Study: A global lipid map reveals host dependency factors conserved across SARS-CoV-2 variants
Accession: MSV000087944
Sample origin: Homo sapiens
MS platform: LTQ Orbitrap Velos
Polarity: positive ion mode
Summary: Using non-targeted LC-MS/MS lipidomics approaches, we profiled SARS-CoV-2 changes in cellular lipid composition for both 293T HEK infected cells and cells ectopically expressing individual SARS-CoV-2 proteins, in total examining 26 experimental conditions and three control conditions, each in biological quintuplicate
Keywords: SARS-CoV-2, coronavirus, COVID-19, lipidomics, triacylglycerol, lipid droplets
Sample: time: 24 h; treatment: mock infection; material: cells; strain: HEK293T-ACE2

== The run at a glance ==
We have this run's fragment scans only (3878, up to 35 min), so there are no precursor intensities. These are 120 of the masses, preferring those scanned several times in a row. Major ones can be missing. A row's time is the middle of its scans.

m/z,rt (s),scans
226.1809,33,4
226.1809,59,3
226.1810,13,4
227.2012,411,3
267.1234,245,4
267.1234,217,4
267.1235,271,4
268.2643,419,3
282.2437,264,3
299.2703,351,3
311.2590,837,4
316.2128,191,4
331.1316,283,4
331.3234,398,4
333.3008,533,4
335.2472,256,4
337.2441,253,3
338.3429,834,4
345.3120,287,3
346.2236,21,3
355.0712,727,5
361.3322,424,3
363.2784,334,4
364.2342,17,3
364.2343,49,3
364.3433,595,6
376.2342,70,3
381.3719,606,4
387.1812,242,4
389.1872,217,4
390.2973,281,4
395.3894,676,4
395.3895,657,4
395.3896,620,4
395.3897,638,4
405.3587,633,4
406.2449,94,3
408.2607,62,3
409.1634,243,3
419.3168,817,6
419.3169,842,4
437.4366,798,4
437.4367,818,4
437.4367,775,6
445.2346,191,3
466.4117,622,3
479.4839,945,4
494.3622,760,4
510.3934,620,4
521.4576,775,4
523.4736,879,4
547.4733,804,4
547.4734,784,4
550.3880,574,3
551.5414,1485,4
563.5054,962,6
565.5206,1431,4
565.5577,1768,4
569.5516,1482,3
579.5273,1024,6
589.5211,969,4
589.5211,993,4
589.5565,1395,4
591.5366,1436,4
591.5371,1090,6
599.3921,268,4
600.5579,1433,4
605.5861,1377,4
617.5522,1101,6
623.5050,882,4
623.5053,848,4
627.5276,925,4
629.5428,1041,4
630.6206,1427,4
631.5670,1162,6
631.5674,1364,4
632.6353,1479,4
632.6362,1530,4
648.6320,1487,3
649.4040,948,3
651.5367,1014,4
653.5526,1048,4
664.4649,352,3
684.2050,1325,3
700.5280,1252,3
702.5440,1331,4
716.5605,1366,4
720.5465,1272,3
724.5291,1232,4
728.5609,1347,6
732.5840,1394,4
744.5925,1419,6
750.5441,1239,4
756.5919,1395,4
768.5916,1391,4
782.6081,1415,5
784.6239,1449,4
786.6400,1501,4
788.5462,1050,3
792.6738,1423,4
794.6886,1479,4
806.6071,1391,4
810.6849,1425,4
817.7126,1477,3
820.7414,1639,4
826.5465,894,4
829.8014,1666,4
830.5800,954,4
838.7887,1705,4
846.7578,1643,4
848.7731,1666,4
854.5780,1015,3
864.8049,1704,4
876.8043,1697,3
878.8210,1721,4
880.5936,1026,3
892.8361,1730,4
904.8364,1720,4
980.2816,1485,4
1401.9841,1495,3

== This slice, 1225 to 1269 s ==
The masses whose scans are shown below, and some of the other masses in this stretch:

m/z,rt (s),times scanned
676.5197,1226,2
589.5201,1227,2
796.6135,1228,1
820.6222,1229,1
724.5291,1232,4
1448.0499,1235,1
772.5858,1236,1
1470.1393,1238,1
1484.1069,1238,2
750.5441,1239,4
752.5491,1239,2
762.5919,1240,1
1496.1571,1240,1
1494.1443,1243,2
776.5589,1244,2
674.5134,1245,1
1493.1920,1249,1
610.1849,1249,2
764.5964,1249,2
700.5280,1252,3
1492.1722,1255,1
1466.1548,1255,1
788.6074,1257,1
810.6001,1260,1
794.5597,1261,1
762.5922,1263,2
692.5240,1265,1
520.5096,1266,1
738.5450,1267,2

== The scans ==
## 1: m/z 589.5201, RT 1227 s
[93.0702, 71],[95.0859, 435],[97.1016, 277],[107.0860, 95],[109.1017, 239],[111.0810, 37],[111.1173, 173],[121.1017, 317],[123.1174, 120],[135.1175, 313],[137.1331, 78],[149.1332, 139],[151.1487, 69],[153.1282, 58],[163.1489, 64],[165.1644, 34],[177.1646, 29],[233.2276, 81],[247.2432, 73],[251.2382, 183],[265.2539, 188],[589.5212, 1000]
C38H69O4+; most likely C38H70O5 as [M+H-H2O]+. No structure assigned. Class: Glycerolipids.
Peak formulas, by exact mass: 93.0702 C7H9+ | 95.0859 C7H11+ | 97.1016 C7H13+ | 107.0860 C8H11+ | 109.1017 C8H13+ | 111.0810 C7H11O+ | 111.1173 C8H15+ | 121.1017 C9H13+ | 123.1174 C9H15+ | 135.1175 C10H15+ | 137.1331 C10H17+ | 149.1332 C11H17+ | 151.1487 C11H19+ | 153.1282 C10H17O+ | 163.1489 C12H19+ | 165.1644 C12H21+ | 177.1646 C13H21+ | 233.2276 C17H29+ | 247.2432 C18H31+ | 251.2382 C17H31O+ | 265.2539 C18H33O+ | 589.5212 C38H69O4+ precursor

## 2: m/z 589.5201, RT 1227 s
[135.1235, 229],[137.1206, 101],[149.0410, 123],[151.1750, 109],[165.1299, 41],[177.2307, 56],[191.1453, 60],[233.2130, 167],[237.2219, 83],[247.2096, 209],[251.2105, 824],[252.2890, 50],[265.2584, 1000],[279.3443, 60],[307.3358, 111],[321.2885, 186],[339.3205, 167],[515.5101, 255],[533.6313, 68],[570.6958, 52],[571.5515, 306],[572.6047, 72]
The ion is C38H69O4+. A better scan would help confirm this. Much of the strong signal is not assigned to this ion.

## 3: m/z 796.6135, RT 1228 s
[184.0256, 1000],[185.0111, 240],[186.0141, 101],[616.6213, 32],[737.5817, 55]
Best ion formula, uncertain: C46H85NO7P+. What was isolated is the M+2 isotope of that ion.

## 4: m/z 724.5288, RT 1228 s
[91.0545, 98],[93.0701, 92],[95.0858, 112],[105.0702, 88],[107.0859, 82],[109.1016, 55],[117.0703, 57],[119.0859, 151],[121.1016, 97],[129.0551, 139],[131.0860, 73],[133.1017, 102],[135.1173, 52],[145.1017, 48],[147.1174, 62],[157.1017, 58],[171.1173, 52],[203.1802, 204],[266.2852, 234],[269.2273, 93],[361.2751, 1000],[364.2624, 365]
The ion is C41H75NO7P+. Class: Glycerophospholipids.
Peak formulas, by exact mass: 91.0545 C7H7+ | 93.0701 C7H9+ | 95.0858 C7H11+ | 105.0702 C8H9+ | 107.0859 C8H11+ | 109.1016 C8H13+ | 117.0703 C9H9+ | 119.0859 C9H11+ | 121.1016 C9H13+ | 129.0551 C6H9O3+ | 131.0860 C10H11+ | 133.1017 C10H13+ | 135.1173 C10H15+ | 145.1017 C11H13+ | 147.1174 C11H15+ | 157.1017 C12H13+ | 171.1173 C13H15+ | 203.1802 C15H23+ | 266.2852 C18H36N+ | 269.2273 C20H29+ | 361.2751 C23H37O3+ | 364.2624 C18H39NO4P+

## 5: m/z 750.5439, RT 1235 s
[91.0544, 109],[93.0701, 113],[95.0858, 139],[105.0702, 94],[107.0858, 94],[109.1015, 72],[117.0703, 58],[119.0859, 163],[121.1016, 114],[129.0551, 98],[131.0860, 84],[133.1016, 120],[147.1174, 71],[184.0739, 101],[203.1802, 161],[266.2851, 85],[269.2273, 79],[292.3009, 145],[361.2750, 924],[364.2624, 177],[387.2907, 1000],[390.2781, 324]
The ion is C43H77NO7P+. Class: Glycerophospholipids.
Peak formulas, by exact mass: 91.0544 C7H7+ | 93.0701 C7H9+ | 95.0858 C7H11+ | 105.0702 C8H9+ | 107.0858 C8H11+ | 109.1015 C8H13+ | 117.0703 C9H9+ | 119.0859 C9H11+ | 121.1016 C9H13+ | 129.0551 C6H9O3+ | 131.0860 C10H11+ | 133.1016 C10H13+ | 147.1174 C11H15+ | 184.0739 C5H15NO4P+ | 203.1802 C15H23+ | 266.2851 C18H36N+ | 269.2273 C20H29+ | 292.3009 C20H38N+ | 361.2750 C23H37O3+ | 364.2624 C18H39NO4P+ | 387.2907 C25H39O3+ | 390.2781 C20H41NO4P+

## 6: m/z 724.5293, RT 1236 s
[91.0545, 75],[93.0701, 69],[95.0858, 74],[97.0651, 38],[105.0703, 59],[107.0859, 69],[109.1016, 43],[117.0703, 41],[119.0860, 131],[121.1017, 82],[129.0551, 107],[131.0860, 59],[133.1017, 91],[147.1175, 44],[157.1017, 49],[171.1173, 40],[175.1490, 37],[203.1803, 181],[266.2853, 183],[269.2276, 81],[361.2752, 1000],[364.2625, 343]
The ion is C41H75NO7P+. Class: Glycerophospholipids.
Peak formulas, by exact mass: 91.0545 C7H7+ | 93.0701 C7H9+ | 95.0858 C7H11+ | 105.0703 C8H9+ | 107.0859 C8H11+ | 109.1016 C8H13+ | 117.0703 C9H9+ | 119.0860 C9H11+ | 121.1017 C9H13+ | 129.0551 C6H9O3+ | 131.0860 C10H11+ | 133.1017 C10H13+ | 147.1175 C11H15+ | 157.1017 C12H13+ | 203.1803 C15H23+ | 266.2853 C18H36N+ | 269.2276 C20H29+ | 361.2752 C23H37O3+ | 364.2625 C18H39NO4P+

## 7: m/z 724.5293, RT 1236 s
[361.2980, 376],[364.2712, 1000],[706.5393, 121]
Best ion formula, uncertain: C41H75NO7P+.

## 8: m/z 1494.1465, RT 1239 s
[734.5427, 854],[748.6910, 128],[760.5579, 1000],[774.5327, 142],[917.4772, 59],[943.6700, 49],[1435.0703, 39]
Best ion formula, uncertain: C80H164N2NaO16P2+. This ion alone may not settle the call. Much of the strong signal is not assigned to this ion.

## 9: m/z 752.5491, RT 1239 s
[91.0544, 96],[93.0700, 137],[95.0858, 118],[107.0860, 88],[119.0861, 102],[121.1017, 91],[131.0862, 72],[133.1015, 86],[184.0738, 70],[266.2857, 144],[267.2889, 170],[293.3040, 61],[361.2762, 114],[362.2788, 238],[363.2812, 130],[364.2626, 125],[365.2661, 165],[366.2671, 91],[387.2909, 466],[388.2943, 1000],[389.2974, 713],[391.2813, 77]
Small ions: 133.1015 C10H13+, 131.0862 C10H11+, 121.1017 C9H13+, 119.0861 C9H11+, 107.0860 C8H11+, 95.0858 C7H11+, 93.0700 C7H9+, 91.0544 C7H7+.

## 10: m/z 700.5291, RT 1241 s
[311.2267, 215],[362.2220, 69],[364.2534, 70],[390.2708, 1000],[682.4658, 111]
The ion is C39H75NO7P+. A better scan would help confirm this.

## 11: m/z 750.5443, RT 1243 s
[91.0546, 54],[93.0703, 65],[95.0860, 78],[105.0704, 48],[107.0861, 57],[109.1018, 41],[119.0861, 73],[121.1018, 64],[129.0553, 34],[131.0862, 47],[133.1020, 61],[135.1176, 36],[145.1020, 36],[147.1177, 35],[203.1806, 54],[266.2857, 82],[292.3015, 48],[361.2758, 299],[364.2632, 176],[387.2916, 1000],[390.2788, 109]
The ion is C43H77NO7P+. Class: Glycerophospholipids.
Peak formulas, by exact mass: 91.0546 C7H7+ | 93.0703 C7H9+ | 95.0860 C7H11+ | 105.0704 C8H9+ | 107.0861 C8H11+ | 109.1018 C8H13+ | 119.0861 C9H11+ | 121.1018 C9H13+ | 131.0862 C10H11+ | 133.1020 C10H13+ | 203.1806 C15H23+ | 266.2857 C18H36N+ | 292.3015 C20H38N+ | 361.2758 C23H37O3+ | 364.2632 C18H39NO4P+ | 387.2916 C25H39O3+ | 390.2788 C20H41NO4P+

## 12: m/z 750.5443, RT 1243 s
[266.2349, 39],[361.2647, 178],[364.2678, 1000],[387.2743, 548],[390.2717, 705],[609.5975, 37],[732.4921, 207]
Best ion formula, uncertain: C43H77NO7P+.

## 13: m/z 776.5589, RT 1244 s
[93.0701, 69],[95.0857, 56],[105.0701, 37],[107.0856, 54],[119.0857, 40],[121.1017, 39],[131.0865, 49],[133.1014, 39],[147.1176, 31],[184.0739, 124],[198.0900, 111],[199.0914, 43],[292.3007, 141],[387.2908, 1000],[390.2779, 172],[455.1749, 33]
The ion is C45H79NO7P+. Class: Glycerophospholipids.
Peak formulas, by exact mass: 93.0701 C7H9+ | 95.0857 C7H11+ | 107.0856 C8H11+ | 131.0865 C10H11+ | 184.0739 C5H15NO4P+ | 198.0900 C6H17NO4P+ | 292.3007 C20H38N+ | 387.2908 C25H39O3+ | 390.2779 C20H41NO4P+

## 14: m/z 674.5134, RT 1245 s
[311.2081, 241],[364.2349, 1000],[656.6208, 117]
Best ion formula, uncertain: C37H73NO7P+.

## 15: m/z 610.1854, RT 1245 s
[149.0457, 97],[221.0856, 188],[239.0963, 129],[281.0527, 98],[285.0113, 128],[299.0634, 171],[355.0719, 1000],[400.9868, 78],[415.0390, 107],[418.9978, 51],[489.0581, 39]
Reads as siloxane background ion.

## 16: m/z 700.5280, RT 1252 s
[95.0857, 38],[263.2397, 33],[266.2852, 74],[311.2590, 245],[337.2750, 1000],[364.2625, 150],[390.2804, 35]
[M+H]+ of PE O-34:3, C39H74NO7P; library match, given at the level the spectrum supports. Belongs to ether phosphatidylethanolamine.
Peak formulas, by exact mass: 95.0857 C7H11+ | 266.2852 C18H36N+ | 311.2590 C19H35O3+ | 337.2750 C21H37O3+ | 364.2625 C18H39NO4P+

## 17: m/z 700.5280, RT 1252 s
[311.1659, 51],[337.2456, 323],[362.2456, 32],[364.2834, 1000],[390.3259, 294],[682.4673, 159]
The ion is C39H75NO7P+. A better scan would help confirm this.

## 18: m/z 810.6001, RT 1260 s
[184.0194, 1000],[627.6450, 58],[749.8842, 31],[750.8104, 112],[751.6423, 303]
Best ion formula, uncertain: C46H85NO8P+. A better scan would help confirm this. Much of the strong signal is not assigned to this ion.

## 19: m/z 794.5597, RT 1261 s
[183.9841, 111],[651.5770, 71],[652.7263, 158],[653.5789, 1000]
Best ion formula, uncertain: C45H79NO8P+. What was isolated is the M+2 isotope of that ion.

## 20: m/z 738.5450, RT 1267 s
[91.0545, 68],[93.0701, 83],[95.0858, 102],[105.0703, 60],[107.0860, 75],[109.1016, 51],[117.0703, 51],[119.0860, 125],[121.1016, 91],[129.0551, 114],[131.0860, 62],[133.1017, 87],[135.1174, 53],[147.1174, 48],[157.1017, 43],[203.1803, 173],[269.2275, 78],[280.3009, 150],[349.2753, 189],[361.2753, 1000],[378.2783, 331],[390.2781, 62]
The ion is C42H77NO7P+. Class: Glycerophospholipids.
Peak formulas, by exact mass: 91.0545 C7H7+ | 93.0701 C7H9+ | 95.0858 C7H11+ | 105.0703 C8H9+ | 107.0860 C8H11+ | 109.1016 C8H13+ | 117.0703 C9H9+ | 119.0860 C9H11+ | 121.1016 C9H13+ | 129.0551 C6H9O3+ | 131.0860 C10H11+ | 133.1017 C10H13+ | 135.1174 C10H15+ | 147.1174 C11H15+ | 157.1017 C12H13+ | 203.1803 C15H23+ | 269.2275 C20H29+ | 280.3009 C19H38N+ | 349.2753 C22H37O3+ | 361.2753 C23H37O3+ | 378.2783 C19H41NO4P+ | 390.2781 C20H41NO4P+

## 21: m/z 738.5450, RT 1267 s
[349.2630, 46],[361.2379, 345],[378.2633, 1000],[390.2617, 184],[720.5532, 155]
Best ion formula, uncertain: C42H77NO7P+. A better scan would help confirm this.

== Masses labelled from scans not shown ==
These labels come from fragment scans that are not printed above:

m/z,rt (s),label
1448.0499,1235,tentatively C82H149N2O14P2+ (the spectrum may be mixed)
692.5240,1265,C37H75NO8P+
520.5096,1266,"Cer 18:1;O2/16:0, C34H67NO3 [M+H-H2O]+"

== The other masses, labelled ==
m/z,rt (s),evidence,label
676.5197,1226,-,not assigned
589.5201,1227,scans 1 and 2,probably C38H70O5 [M+H-H2O]+
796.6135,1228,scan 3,perhaps an isotope peak of C46H85NO7P+
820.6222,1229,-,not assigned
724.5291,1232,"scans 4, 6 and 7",C41H75NO7P+
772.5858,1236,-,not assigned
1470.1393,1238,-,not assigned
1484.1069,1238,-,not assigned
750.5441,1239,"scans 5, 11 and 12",C43H77NO7P+
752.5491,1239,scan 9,not assigned
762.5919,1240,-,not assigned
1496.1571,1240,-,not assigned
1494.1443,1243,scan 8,tentatively C80H164N2NaO16P2+ (the spectrum may be mixed)
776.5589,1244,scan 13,C45H79NO7P+
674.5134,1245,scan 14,tentatively C37H73NO7P+
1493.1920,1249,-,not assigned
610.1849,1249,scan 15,probably a siloxane background ion
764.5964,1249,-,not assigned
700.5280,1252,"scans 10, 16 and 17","putatively PE O-34:3, C39H74NO7P [M+H]+"
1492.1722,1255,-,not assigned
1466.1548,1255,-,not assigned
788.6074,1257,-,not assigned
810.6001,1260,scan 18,tentatively C46H85NO8P+ (the spectrum may be mixed)
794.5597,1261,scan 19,perhaps an isotope peak of C45H79NO8P+
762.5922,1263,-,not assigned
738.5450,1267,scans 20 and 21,C42H77NO7P+